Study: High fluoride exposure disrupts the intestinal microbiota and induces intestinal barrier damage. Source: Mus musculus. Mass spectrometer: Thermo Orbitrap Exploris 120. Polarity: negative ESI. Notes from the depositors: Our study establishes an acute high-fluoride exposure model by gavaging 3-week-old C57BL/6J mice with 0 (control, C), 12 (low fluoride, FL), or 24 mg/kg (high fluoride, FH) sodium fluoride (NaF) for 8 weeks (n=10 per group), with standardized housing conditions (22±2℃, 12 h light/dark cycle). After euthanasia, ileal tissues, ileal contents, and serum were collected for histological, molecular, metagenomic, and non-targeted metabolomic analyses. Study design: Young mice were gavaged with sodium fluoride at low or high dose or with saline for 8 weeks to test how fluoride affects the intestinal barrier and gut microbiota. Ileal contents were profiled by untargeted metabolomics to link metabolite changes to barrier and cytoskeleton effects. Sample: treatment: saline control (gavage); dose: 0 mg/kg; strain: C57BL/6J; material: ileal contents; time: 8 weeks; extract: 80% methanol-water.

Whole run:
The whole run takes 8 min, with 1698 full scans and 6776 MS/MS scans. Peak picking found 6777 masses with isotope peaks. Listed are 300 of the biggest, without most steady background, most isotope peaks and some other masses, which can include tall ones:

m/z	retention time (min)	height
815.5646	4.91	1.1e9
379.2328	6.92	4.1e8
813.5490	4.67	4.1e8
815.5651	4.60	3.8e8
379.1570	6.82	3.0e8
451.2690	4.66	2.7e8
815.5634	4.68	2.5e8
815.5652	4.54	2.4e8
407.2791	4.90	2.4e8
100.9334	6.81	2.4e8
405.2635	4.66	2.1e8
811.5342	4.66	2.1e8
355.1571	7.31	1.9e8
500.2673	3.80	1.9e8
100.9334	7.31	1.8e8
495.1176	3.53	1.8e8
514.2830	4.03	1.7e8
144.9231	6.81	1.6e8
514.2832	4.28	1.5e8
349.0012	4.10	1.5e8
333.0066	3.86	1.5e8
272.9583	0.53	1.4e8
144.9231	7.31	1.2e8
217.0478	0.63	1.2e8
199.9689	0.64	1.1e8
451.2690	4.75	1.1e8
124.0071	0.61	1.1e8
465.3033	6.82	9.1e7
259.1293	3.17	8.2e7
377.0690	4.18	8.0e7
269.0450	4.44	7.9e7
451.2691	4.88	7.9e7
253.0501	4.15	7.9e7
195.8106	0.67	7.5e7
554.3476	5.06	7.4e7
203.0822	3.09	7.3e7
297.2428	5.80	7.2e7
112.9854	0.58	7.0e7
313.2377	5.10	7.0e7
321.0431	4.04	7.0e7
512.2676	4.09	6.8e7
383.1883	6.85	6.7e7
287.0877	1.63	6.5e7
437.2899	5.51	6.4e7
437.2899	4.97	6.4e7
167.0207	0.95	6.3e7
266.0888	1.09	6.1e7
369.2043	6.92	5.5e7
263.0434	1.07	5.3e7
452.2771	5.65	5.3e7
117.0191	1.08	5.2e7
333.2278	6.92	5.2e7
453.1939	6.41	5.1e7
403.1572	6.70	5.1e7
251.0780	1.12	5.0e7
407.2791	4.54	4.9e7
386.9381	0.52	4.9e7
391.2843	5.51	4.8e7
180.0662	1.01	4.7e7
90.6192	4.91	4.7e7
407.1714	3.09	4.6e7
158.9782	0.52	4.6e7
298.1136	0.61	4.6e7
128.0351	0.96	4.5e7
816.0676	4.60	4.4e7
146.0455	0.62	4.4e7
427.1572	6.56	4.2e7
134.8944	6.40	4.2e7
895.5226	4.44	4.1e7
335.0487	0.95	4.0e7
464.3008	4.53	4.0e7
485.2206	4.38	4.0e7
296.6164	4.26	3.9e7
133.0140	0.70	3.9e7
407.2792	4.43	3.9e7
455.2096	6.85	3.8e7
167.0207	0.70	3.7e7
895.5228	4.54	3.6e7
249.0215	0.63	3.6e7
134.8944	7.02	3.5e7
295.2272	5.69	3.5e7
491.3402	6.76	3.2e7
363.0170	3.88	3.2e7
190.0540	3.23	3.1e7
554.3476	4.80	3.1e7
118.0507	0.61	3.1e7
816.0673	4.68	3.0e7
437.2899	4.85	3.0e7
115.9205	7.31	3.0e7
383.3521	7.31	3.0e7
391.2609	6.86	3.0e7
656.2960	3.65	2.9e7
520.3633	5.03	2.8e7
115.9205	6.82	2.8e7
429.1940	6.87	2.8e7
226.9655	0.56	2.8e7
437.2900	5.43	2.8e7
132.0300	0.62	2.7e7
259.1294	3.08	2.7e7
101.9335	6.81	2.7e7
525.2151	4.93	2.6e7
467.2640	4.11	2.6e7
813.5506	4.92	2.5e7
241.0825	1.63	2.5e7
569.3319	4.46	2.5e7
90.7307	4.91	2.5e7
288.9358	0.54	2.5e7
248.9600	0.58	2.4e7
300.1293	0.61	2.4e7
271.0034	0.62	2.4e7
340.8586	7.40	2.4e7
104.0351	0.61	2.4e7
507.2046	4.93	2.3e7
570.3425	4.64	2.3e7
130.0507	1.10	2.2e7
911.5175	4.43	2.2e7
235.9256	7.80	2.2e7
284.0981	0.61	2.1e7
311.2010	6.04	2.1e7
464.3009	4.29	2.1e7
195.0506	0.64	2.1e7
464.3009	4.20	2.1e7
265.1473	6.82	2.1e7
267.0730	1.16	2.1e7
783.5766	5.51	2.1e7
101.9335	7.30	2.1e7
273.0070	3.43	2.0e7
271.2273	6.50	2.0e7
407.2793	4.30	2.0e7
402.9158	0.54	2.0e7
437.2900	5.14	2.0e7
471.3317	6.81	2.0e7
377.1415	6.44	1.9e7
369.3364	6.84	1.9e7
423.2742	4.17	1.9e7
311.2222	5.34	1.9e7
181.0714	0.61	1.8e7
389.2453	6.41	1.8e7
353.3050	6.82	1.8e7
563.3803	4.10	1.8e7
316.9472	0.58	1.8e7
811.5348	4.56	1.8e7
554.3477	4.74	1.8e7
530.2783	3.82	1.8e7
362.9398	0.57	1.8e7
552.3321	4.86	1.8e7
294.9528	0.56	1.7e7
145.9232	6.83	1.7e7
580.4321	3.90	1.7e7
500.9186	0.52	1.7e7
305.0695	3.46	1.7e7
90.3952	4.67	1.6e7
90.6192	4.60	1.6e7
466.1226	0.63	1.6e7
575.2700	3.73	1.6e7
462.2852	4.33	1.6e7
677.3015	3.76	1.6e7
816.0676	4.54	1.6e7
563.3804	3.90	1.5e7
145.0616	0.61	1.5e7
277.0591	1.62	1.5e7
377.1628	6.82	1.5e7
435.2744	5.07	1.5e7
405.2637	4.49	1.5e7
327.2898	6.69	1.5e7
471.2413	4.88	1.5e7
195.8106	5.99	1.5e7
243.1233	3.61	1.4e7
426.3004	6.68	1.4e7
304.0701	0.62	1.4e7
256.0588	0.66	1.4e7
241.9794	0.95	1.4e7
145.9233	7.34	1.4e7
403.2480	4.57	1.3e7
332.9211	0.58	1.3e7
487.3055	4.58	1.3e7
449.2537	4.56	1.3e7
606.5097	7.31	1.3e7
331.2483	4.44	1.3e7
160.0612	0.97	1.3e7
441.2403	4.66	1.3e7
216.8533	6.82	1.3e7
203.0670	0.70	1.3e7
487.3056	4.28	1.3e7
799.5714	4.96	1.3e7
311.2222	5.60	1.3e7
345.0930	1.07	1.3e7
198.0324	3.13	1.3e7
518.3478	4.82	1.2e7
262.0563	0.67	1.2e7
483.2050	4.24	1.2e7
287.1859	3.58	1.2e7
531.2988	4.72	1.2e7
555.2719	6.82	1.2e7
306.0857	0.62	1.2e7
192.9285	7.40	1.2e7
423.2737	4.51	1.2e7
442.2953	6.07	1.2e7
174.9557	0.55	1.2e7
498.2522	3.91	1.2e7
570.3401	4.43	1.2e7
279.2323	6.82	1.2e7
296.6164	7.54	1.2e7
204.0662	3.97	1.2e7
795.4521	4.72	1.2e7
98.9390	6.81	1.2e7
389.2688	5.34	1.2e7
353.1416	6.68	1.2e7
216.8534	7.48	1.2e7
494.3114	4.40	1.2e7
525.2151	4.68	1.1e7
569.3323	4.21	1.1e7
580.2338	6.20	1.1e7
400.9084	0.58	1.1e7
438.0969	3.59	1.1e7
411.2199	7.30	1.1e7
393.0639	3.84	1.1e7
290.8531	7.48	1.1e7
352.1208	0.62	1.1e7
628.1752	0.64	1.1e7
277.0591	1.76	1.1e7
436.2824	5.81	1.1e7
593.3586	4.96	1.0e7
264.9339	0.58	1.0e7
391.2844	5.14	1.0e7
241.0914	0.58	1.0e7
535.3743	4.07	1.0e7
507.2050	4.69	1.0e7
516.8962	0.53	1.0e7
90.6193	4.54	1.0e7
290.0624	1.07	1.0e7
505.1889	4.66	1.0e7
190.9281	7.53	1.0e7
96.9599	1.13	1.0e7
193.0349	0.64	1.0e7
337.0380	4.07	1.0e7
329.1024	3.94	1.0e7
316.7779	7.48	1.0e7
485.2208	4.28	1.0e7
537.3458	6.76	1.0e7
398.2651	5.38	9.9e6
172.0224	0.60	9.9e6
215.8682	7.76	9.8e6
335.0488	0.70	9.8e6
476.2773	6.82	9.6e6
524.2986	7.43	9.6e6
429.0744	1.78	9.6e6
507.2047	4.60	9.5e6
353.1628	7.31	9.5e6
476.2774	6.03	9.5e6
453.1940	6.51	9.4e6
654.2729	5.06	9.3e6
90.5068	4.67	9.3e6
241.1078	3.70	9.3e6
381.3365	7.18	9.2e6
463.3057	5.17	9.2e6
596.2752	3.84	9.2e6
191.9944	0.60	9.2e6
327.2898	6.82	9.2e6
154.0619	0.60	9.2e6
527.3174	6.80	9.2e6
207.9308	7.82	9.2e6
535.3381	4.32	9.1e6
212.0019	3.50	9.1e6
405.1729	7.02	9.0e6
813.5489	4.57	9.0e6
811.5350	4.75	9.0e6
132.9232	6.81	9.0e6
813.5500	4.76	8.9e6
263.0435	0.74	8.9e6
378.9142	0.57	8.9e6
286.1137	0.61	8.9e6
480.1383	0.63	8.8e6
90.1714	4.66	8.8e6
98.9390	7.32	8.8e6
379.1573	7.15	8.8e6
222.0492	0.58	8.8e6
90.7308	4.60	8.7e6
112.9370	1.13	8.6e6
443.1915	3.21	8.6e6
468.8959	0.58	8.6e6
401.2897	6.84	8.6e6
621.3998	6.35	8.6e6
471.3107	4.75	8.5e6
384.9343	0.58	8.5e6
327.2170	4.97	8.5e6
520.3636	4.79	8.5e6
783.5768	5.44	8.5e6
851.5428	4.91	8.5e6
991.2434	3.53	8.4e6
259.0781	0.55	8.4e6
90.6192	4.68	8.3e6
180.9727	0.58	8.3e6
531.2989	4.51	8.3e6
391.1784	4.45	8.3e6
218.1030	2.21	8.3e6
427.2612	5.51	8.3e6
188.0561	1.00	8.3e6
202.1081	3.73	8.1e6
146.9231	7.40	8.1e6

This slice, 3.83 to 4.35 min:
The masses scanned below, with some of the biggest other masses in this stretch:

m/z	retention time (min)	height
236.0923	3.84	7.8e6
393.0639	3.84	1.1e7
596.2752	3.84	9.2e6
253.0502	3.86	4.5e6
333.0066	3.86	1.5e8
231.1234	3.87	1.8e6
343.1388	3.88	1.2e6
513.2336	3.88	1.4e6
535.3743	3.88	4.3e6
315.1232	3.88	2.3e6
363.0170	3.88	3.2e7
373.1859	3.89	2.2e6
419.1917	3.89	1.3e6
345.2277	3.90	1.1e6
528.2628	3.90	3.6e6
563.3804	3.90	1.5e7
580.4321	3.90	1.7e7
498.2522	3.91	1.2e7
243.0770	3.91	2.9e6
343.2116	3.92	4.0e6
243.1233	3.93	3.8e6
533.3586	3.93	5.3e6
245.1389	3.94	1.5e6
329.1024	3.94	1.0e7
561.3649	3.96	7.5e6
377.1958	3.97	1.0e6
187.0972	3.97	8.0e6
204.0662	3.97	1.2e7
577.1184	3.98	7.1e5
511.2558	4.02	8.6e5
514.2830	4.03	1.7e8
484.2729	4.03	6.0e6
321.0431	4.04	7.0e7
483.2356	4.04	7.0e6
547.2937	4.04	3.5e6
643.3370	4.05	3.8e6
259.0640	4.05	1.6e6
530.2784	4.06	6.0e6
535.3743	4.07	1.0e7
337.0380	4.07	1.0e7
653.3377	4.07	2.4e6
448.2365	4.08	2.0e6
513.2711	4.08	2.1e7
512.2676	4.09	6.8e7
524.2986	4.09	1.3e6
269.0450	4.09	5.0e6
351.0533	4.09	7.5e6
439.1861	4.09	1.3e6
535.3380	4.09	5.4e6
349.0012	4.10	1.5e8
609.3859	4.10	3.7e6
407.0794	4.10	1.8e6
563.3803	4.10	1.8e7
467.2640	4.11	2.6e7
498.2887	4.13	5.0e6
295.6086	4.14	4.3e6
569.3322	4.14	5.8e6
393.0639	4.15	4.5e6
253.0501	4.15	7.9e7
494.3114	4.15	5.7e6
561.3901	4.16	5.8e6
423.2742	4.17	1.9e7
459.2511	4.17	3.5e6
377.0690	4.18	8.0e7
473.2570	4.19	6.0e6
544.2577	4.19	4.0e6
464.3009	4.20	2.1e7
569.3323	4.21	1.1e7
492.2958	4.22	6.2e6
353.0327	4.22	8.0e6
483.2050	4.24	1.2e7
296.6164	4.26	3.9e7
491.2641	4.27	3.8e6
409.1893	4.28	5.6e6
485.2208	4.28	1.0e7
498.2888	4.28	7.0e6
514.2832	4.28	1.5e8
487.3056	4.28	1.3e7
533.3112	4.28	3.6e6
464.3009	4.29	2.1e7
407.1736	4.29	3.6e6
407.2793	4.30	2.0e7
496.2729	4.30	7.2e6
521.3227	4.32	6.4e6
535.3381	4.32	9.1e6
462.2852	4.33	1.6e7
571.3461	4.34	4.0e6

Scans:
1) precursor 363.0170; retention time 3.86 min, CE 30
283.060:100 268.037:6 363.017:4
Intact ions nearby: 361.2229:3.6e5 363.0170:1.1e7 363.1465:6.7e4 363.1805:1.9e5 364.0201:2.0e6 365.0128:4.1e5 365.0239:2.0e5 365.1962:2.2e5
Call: Ion C16H11O8S-, likely [M-H]- of C16H12O8S; structure open.
Peaks:
  283.060 = C16H11O5- loss of SO3
  363.017 = C16H11O8S- precursor

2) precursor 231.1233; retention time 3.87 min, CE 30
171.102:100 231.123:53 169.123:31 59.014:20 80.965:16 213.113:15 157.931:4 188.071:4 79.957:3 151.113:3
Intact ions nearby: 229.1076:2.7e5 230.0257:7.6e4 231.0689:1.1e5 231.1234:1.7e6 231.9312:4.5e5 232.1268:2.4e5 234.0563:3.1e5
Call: Composition C11H19O5-; not identified further. Class: Hydroxy acids and derivatives.
Peaks:
  59.014 = C2H3O2-
  169.123 = C10H17O2- loss of CH2O3
  171.102 = C9H15O3- loss of C2H4O2
  213.113 = C11H17O4- loss of H2O
  231.123 = C11H19O5- precursor

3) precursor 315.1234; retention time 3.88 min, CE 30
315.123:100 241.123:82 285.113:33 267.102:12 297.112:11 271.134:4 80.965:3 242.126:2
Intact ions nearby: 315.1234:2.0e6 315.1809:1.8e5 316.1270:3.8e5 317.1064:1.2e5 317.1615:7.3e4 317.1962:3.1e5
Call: Composition C18H19O5-; not identified further.
Peaks:
  241.123 = C16H17O2- loss of C2H2O3
  267.102 = C17H15O3- loss of CH4O2
  271.134 = C17H19O3- loss of CO2
  285.113 = C17H17O4- loss of CH2O
  297.112 = C18H17O4- loss of H2O
  315.123 = C18H19O5- precursor

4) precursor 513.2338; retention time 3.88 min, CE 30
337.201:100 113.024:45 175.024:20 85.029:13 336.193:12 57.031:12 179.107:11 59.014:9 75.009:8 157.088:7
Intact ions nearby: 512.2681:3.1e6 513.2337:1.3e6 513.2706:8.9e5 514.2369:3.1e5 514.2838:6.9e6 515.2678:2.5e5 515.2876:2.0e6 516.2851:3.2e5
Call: Composition C25H37O11-; not identified further.
Peaks:
  59.014 = C2H3O2-
  75.009 = C2H3O3-
  85.029 = C4H5O2-
  113.024 = C5H5O3-
  175.024 = C6H7O6-
  179.107 = C11H15O2-
  336.193 = C19H28O5-•
  337.201 = C19H29O5-

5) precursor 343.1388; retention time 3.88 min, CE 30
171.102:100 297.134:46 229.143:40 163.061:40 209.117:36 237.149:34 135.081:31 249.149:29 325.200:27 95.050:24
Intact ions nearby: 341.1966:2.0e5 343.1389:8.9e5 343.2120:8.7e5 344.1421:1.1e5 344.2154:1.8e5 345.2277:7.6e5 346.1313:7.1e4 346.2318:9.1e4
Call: Composition C16H23O8-; not identified further. This scan alone may not settle the call.
Peaks:
  95.050 = C6H7O-
  135.081 = C9H11O-
  163.061 = C6H11O5-
  171.102 = C9H15O3-
  209.117 = C12H17O3-
  237.149 = C14H21O3-
  297.134 = C15H21O6- loss of CH2O2

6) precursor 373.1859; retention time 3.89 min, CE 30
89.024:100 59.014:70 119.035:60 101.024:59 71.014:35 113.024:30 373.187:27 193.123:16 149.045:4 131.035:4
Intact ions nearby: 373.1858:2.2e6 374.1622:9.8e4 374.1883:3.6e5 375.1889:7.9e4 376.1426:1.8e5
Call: Level 2: 2-[2-[(Z)-pent-2-enyl]-3-[3,4,5-trihydroxy-6-(hydroxymethyl)oxan-2-yl]oxycyclopentyl]acetic acid | C18H30O8 | [M-H]- | CCC=CCC1C(CC(=O)O)CCC1OC1OC(CO)C(O)C(O)C1O Regioisomers cannot be ruled out by MS2.
Peaks:
  59.014 = C2H3O2-
  71.014 = C3H3O2-
  89.024 = C3H5O3-
  101.024 = C4H5O3-
  113.024 = C5H5O3-
  119.035 = C4H7O4-
  193.123 = C12H17O2-
  373.187 = C18H29O8- precursor

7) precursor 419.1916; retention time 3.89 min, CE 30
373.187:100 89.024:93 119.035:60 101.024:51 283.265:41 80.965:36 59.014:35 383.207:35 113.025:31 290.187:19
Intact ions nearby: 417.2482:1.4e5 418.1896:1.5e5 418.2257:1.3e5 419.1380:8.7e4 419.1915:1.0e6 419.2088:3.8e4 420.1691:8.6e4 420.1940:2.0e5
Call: Comes out with scan 6, and the two masses fit one molecule, C18H30O8, as [M-H]- there and [M+HCOO]- here. The ion is then C19H31O10-.
Peaks:
  59.014 = C2H3O2-
  89.024 = C3H5O3-
  101.024 = C4H5O3-
  113.025 = C5H5O3-
  119.035 = C4H7O4-
  373.187 = C18H29O8- loss of CH2O2

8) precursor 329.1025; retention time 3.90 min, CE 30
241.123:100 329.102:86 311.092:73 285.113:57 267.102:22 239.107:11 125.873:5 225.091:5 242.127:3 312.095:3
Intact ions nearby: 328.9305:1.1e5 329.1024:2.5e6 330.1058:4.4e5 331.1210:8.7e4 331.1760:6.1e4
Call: Ion C18H17O6-, likely [M-H]- of C18H18O6; structure open.
Possible structures for C18H18O6 [M-H]- (probability):
  O=C(O)CCc1ccc(O)c(-c2cc(CCC(=O)O)ccc2O)c1, p=0.45
  CCc1cc(Cc2cc(C)c(O)c(C(=O)O)c2)cc(C(=O)O)c1O, p=0.06
  O=C(O)CCc1ccc(O)c(-c2ccc(O)c(CCC(=O)O)c2)c1 (in silico), p=0.03
  none of these, p=0.46
Peaks:
  225.091 = C15H13O2-
  239.107 = C16H15O2- loss of C2H2O4
  241.123 = C16H17O2- loss of C2O4
  267.102 = C17H15O3- loss of CH2O3
  285.113 = C17H17O4- loss of CO2
  311.092 = C18H15O5- loss of H2O
  329.102 = C18H17O6- precursor

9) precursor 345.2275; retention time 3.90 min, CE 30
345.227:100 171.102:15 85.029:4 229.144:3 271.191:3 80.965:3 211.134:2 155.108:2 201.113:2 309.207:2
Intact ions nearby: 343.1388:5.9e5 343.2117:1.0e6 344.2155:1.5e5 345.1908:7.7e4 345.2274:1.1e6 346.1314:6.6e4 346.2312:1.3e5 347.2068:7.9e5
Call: Composition C18H33O6-; not identified further. Class: Fatty Acyls.
Peaks:
  85.029 = C4H5O2-
  155.108 = C9H15O2-
  171.102 = C9H15O3-
  201.113 = C10H17O4-
  211.134 = C12H19O3-
  229.144 = C12H21O4-
  271.191 = C15H27O4- loss of C3H6O2
  309.207 = C18H29O4- loss of 2 H2O
  345.227 = C18H33O6- precursor

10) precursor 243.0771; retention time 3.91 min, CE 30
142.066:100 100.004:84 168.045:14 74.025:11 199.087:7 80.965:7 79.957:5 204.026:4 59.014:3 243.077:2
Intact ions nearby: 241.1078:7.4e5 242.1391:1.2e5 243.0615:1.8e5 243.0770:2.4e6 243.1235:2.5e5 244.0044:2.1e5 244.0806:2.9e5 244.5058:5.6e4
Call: Composition C13H11N2O3-; not identified further.
Peaks:
  74.025 = C2H4NO2-
  100.004 = C3H2NO3-
  142.066 = C10H8N-
  168.045 = C11H6NO- loss of C2H5NO2
  199.087 = C12H11N2O- loss of CO2
  243.077 = C13H11N2O3- precursor

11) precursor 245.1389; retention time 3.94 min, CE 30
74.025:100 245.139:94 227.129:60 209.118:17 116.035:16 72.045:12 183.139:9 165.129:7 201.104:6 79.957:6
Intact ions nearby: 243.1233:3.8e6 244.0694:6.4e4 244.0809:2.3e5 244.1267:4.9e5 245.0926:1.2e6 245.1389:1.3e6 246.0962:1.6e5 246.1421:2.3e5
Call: Ion C12H21O5-, likely [M-H]- of C12H22O5; structure open.

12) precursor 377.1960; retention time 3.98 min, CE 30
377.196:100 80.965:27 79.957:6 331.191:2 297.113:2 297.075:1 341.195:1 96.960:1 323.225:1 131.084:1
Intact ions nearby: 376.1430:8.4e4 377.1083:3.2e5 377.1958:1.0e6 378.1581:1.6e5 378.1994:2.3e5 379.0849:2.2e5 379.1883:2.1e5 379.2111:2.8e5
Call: Tentative composition C21H29O6-. Another ion of the same compound would help confirm this.

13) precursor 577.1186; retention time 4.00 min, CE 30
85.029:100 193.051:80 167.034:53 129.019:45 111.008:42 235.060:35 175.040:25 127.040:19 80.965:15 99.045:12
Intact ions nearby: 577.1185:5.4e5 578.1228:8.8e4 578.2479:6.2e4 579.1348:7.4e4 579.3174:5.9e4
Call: Ion C26H25O15-, likely [M-H]- of C26H26O15; structure open.
Peaks:
  85.029 = C4H5O2-
  99.045 = C5H7O2-
  111.008 = C5H3O3-
  127.040 = C6H7O3-
  129.019 = C5H5O4-
  167.034 = C8H7O4-
  175.040 = C10H7O3-
  193.051 = C10H9O4-
  235.060 = C12H11O5-

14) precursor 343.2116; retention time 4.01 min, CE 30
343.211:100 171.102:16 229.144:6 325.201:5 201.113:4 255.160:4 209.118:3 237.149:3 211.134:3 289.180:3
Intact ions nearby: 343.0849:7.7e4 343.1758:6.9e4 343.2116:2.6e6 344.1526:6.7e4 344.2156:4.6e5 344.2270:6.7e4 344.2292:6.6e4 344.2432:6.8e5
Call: Composition C18H31O6-; not identified further. Class: Fatty Acyls.
Peaks:
  171.102 = C9H15O3-
  201.113 = C10H17O4-
  209.118 = C12H17O3-
  211.134 = C12H19O3-
  229.144 = C12H21O4-
  237.149 = C14H21O3-
  255.160 = C14H23O4- loss of C4H8O2
  289.180 = C18H25O3- loss of 3 H2O
  325.201 = C18H29O5- loss of H2O
  343.211 = C18H31O6- precursor

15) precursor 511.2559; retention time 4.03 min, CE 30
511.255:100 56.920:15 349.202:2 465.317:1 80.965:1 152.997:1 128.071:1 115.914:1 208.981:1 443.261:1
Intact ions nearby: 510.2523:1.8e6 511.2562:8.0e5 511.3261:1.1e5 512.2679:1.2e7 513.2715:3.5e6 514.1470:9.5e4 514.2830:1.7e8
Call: Losses from the precursor: C6H10O5 to 349.202.

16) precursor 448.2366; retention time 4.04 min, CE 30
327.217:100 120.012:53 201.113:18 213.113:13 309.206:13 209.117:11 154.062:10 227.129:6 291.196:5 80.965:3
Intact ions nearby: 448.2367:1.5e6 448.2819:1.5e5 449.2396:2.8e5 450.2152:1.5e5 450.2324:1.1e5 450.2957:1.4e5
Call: Composition C21H38NO7S-; not identified further.
Peaks:
  120.012 = C3H6NO2S-
  201.113 = C10H17O4-
  209.117 = C12H17O3-
  213.113 = C11H17O4-
  227.129 = C12H19O4-
  291.196 = C18H27O3-
  309.206 = C18H29O4-
  327.217 = C18H31O5-

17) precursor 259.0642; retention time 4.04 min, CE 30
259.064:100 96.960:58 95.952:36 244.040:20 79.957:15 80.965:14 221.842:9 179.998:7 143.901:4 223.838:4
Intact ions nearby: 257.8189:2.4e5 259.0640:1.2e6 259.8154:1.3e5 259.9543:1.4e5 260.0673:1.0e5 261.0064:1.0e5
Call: Ion C11H15O5S-, likely [M-H]- of C11H16O5S; structure open.
Peaks:
  80.965 = HO3S-
  96.960 = HO4S-
  244.040 = C10H12O5S-•
  259.064 = C11H15O5S- precursor

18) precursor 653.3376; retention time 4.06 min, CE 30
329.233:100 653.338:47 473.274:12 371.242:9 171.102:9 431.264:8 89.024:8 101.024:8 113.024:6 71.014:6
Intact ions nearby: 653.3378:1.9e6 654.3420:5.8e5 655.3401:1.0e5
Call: Composition C30H53O15-; not identified further.
Peaks:
  71.014 = C3H3O2-
  89.024 = C3H5O3-
  101.024 = C4H5O3-
  113.024 = C5H5O3-
  171.102 = C9H15O3-
  329.233 = C18H33O5-
  371.242 = C20H35O6-
  431.264 = C22H39O8-
  473.274 = C24H41O9-
  653.338 = C30H53O15- precursor

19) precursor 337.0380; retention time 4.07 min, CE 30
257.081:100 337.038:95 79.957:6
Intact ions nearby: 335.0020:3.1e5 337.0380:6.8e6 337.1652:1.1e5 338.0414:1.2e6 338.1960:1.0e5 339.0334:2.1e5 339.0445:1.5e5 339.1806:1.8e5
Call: Ion C15H13O7S-, likely [M-H]- of C15H14O7S; structure open.
Peaks:
  257.081 = C15H13O4- loss of SO3
  337.038 = C15H13O7S- precursor

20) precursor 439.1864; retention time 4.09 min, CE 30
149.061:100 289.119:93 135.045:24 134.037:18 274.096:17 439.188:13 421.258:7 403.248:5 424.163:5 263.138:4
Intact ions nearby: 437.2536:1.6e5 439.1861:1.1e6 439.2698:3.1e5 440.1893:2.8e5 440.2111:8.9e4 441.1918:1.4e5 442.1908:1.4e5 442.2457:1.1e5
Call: Formula C24H28N2O6, ion [M-H]-. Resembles Diferuloyl putrescine (COc1cc(C=CC(=O)NCCCCNC(=O)C=Cc2ccc(O)c(OC)c2)ccc1O) but not peak for peak; possibly an isomer.
Peaks:
  134.037 = C8H6O2-•
  135.045 = C8H7O2-
  149.061 = C9H9O2-
  274.096 = C14H14N2O4-•
  289.119 = C15H17N2O4-
  439.188 = C24H27N2O6- precursor

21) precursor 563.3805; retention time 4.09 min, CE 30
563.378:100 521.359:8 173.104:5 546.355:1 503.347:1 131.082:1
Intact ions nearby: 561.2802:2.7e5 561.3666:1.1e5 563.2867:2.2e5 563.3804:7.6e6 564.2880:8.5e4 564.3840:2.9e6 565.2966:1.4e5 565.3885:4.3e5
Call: Composition C30H51N4O6-; not identified further. Class: Steroids and steroid derivatives.
Peaks:
  131.082 = C5H11N2O2-
  173.104 = C6H13N4O2-
  503.347 = C29H47N2O5- loss of CH4N2O
  521.359 = C29H49N2O6- loss of CH2N2
  546.355 = C30H48N3O6- loss of NH3
  563.378 = C30H51N4O6- precursor

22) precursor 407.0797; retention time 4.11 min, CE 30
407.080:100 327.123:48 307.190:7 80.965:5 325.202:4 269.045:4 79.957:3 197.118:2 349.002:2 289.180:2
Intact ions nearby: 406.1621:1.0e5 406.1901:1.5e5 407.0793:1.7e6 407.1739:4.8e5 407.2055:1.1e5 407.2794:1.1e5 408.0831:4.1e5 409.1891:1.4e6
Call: Losses from the precursor: SO3 to 327.123. Formula candidates: C19H19O8S- 0.77. If right, neutral C19H20O8S, [M-H]-. If C19H19O8S-: assigned ions: 349.002 C15H9O8S-, 327.123 C19H19O5-, 269.045 C15H9O5-, 80.965 HO3S-.

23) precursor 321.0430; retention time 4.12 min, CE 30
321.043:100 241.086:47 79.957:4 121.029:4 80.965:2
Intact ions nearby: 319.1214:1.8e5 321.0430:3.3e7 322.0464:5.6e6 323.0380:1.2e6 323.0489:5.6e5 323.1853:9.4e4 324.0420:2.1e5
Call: Ion C15H13O6S-, likely [M-H]- of C15H14O6S; structure open.
Possible structures for C15H14O6S [M-H]- (probability):
  O=S(=O)(O)Oc1ccc(C2COc3cc(O)ccc3C2)cc1, p=0.44
  O=S(=O)(O)Oc1ccc2c(c1)OCC(c1ccc(O)cc1)C2 (in silico), p=0.03
  none of these, p=0.53
Peaks:
  121.029 = C7H5O2-
  241.086 = C15H13O3- loss of SO3
  321.043 = C15H13O6S- precursor

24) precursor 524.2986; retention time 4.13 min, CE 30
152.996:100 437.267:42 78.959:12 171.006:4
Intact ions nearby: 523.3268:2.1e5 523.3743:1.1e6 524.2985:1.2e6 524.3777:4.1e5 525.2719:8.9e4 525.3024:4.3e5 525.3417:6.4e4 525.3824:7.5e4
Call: Lipid LPS 18:0 (C24H48NO9P, [M-H]-), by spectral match. Branching and the place of the chain on the backbone are not determined.
Peaks:
  78.959 = O3P-
  152.996 = C3H6O5P-
  171.006 = C3H8O6P-
  437.267 = C21H42O7P- loss of C3H5NO2

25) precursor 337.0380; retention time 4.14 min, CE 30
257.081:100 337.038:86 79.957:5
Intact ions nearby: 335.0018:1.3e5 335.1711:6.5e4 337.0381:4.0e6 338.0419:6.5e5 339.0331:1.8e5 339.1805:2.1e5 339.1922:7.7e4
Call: Ion C15H13O7S-, likely [M-H]- of C15H14O7S; structure open.
Peaks:
  257.081 = C15H13O4- loss of SO3
  337.038 = C15H13O7S- precursor

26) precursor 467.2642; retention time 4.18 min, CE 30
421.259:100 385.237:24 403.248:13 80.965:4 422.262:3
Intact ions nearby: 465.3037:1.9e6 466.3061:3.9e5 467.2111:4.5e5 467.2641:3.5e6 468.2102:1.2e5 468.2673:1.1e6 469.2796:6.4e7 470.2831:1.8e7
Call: Composition C25H39O8-; not identified further.
Peaks:
  385.237 = C24H33O4-
  403.248 = C24H35O5- loss of CH2O2 + H2O
  421.259 = C24H37O6- loss of CH2O2

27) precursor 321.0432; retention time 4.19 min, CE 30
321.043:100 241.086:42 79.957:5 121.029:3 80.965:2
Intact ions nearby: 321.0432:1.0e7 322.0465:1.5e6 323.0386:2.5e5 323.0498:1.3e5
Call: Ion C15H13O6S-, likely [M-H]- of C15H14O6S; structure open.
Possible structures for C15H14O6S [M-H]- (probability):
  O=S(=O)(O)Oc1ccc(C2COc3cc(O)ccc3C2)cc1, p=0.44
  O=S(=O)(O)Oc1ccc2c(c1)OCC(c1ccc(O)cc1)C2 (in silico), p=0.03
  none of these, p=0.53
Peaks:
  80.965 = HO3S-
  121.029 = C7H5O2-
  241.086 = C15H13O3- loss of SO3
  321.043 = C15H13O6S- precursor

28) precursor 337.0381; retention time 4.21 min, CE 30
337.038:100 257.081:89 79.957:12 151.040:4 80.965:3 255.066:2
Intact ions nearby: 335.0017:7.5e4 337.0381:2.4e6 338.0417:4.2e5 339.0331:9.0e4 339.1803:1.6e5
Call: Ion C15H13O7S-, likely [M-H]- of C15H14O7S; structure open.
Peaks:
  151.040 = C8H7O3-
  257.081 = C15H13O4- loss of SO3
  337.038 = C15H13O7S- precursor

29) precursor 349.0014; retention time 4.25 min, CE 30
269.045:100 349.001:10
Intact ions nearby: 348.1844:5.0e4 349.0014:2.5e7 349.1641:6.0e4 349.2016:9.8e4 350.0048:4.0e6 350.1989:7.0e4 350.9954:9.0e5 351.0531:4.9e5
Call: Ion C15H9O8S-, likely [M-H]- of C15H10O8S; structure open.
Peaks:
  269.045 = C15H9O5- loss of SO3
  349.001 = C15H9O8S- precursor

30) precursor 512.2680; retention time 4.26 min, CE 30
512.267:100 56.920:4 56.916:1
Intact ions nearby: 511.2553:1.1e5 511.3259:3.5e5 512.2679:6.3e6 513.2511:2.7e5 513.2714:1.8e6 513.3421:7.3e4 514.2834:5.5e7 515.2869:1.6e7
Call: Tentative composition C26H42NO7S-. Another ion of the same compound would help confirm this.

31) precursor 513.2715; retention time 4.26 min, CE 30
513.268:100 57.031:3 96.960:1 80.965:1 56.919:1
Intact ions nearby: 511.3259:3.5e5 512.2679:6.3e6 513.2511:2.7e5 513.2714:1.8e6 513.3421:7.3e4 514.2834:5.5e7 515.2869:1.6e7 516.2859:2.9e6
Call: Tentative composition C26H41O10-. Another ion of the same compound would help confirm this.

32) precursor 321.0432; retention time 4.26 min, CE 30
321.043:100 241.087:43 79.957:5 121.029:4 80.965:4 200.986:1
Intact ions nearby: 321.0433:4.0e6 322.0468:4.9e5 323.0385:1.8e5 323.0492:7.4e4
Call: Ion C15H13O6S-, likely [M-H]- of C15H14O6S; structure open.
Possible structures for C15H14O6S [M-H]- (probability):
  O=S(=O)(O)Oc1ccc(C2COc3cc(O)ccc3C2)cc1, p=0.44
  O=S(=O)(O)Oc1ccc2c(c1)OCC(c1ccc(O)cc1)C2 (in silico), p=0.03
  none of these, p=0.53
Peaks:
  80.965 = HO3S-
  121.029 = C7H5O2-
  241.087 = C15H13O3- loss of SO3
  321.043 = C15H13O6S- precursor

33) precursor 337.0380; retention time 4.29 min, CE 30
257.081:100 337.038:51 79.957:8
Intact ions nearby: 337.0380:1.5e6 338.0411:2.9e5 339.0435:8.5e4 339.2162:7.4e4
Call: Composition C15H13O7S-; not identified further.
Peaks:
  257.081 = C15H13O4- loss of SO3
  337.038 = C15H13O7S- precursor

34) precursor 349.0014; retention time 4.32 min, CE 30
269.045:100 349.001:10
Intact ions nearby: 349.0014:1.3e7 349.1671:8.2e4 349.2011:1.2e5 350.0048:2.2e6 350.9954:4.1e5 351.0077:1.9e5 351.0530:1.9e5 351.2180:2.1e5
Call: Ion C15H9O8S-, likely [M-H]- of C15H10O8S; structure open.
Peaks:
  269.045 = C15H9O5- loss of SO3
  349.001 = C15H9O8S- precursor

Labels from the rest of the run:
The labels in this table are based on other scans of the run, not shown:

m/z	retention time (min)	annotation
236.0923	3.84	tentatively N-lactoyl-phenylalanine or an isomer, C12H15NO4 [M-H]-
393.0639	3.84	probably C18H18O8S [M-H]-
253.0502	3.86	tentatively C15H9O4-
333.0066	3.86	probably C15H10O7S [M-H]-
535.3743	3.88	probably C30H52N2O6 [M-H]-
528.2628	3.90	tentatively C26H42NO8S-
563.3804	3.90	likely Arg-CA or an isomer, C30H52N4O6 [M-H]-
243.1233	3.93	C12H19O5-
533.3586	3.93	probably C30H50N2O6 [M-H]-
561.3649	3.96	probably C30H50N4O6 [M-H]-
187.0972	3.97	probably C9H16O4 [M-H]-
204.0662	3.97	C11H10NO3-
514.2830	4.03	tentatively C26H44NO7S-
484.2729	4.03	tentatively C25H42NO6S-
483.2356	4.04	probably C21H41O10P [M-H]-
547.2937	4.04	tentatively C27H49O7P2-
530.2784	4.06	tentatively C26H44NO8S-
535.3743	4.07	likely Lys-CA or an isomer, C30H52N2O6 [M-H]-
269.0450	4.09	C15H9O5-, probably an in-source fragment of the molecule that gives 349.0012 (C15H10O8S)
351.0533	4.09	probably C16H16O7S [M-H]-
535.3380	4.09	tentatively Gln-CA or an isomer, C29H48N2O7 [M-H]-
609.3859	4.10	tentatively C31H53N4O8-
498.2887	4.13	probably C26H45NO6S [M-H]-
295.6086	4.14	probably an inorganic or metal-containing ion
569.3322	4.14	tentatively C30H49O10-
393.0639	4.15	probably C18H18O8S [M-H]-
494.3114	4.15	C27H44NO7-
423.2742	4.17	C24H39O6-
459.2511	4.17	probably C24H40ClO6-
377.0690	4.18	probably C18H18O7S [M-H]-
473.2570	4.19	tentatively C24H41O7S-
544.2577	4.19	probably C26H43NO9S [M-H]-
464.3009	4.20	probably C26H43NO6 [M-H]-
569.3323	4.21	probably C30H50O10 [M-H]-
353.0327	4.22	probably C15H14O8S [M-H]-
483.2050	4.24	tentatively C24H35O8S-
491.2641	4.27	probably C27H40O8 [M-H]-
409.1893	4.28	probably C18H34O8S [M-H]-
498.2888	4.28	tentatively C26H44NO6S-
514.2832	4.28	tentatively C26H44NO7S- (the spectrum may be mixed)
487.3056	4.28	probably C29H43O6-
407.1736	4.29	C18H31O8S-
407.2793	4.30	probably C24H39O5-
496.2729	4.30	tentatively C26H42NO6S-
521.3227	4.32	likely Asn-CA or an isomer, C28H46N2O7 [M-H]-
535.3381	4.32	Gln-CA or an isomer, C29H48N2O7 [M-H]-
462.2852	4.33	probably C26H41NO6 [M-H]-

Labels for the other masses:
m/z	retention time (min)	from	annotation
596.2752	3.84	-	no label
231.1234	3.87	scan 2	C11H19O5-
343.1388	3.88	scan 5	probably C16H23O8-
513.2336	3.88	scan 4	C25H37O11-
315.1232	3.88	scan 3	C18H19O5-
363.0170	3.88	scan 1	probably C16H12O8S [M-H]-
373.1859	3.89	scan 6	putatively 2-[2-[(Z)-pent-2-enyl]-3-[3,4,5-trihydroxy-6-(hydroxymethyl)oxan-2-yl]oxycyclopentyl]acetic acid or an isomer, C18H30O8 [M-H]-
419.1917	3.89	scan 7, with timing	probably [M+HCOO]- of the molecule that gives 373.1859 (C18H30O8)
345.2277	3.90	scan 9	C18H33O6-
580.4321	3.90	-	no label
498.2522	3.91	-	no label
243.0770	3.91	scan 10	C13H11N2O3-
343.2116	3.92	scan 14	C18H31O6-
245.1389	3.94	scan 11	probably C12H22O5 [M-H]-
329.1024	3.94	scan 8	probably C18H18O6 [M-H]-
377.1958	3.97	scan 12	tentatively C21H29O6-
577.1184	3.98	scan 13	probably C26H26O15 [M-H]-
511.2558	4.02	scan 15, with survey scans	probably an isotope peak of 510.2523
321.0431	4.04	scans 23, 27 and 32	probably C15H14O6S [M-H]-
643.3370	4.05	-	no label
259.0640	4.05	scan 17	probably C11H16O5S [M-H]-
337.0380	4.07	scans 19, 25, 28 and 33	probably C15H14O7S [M-H]-
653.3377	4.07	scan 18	C30H53O15-
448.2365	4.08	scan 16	C21H38NO7S-
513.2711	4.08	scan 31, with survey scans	probably an isotope peak of 512.2676, and not the ion that its scan alone suggests
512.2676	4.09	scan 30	tentatively C26H42NO7S-
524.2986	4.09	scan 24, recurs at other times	putatively LPS 18:0, C24H48NO9P [M-H]- (perhaps background, or a peak's tail)
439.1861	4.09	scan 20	tentatively Diferuloyl putrescine or an isomer, C24H28N2O6 [M-H]-
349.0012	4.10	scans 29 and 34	probably C15H10O8S [M-H]-
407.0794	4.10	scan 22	no label
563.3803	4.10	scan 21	C30H51N4O6-
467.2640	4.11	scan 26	C25H39O8-
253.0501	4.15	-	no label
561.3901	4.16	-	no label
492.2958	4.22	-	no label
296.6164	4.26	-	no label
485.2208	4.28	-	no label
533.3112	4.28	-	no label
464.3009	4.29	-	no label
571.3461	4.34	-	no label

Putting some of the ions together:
- At 3.89 min, 2 masses probably come from one molecule, putatively 2-[2-[(Z)-pent-2-enyl]-3-[3,4,5-trihydroxy-6-(hydroxymethyl)oxan-2-yl]oxycyclopentyl]acetic acid or an isomer (C18H30O8): 373.1859 [M-H]- and 419.1917 [M+HCOO]-.
- At 4.10 min, 2 masses probably come from one molecule, C15H10O8S: 349.0012 [M-H]- and 269.0450 fragment.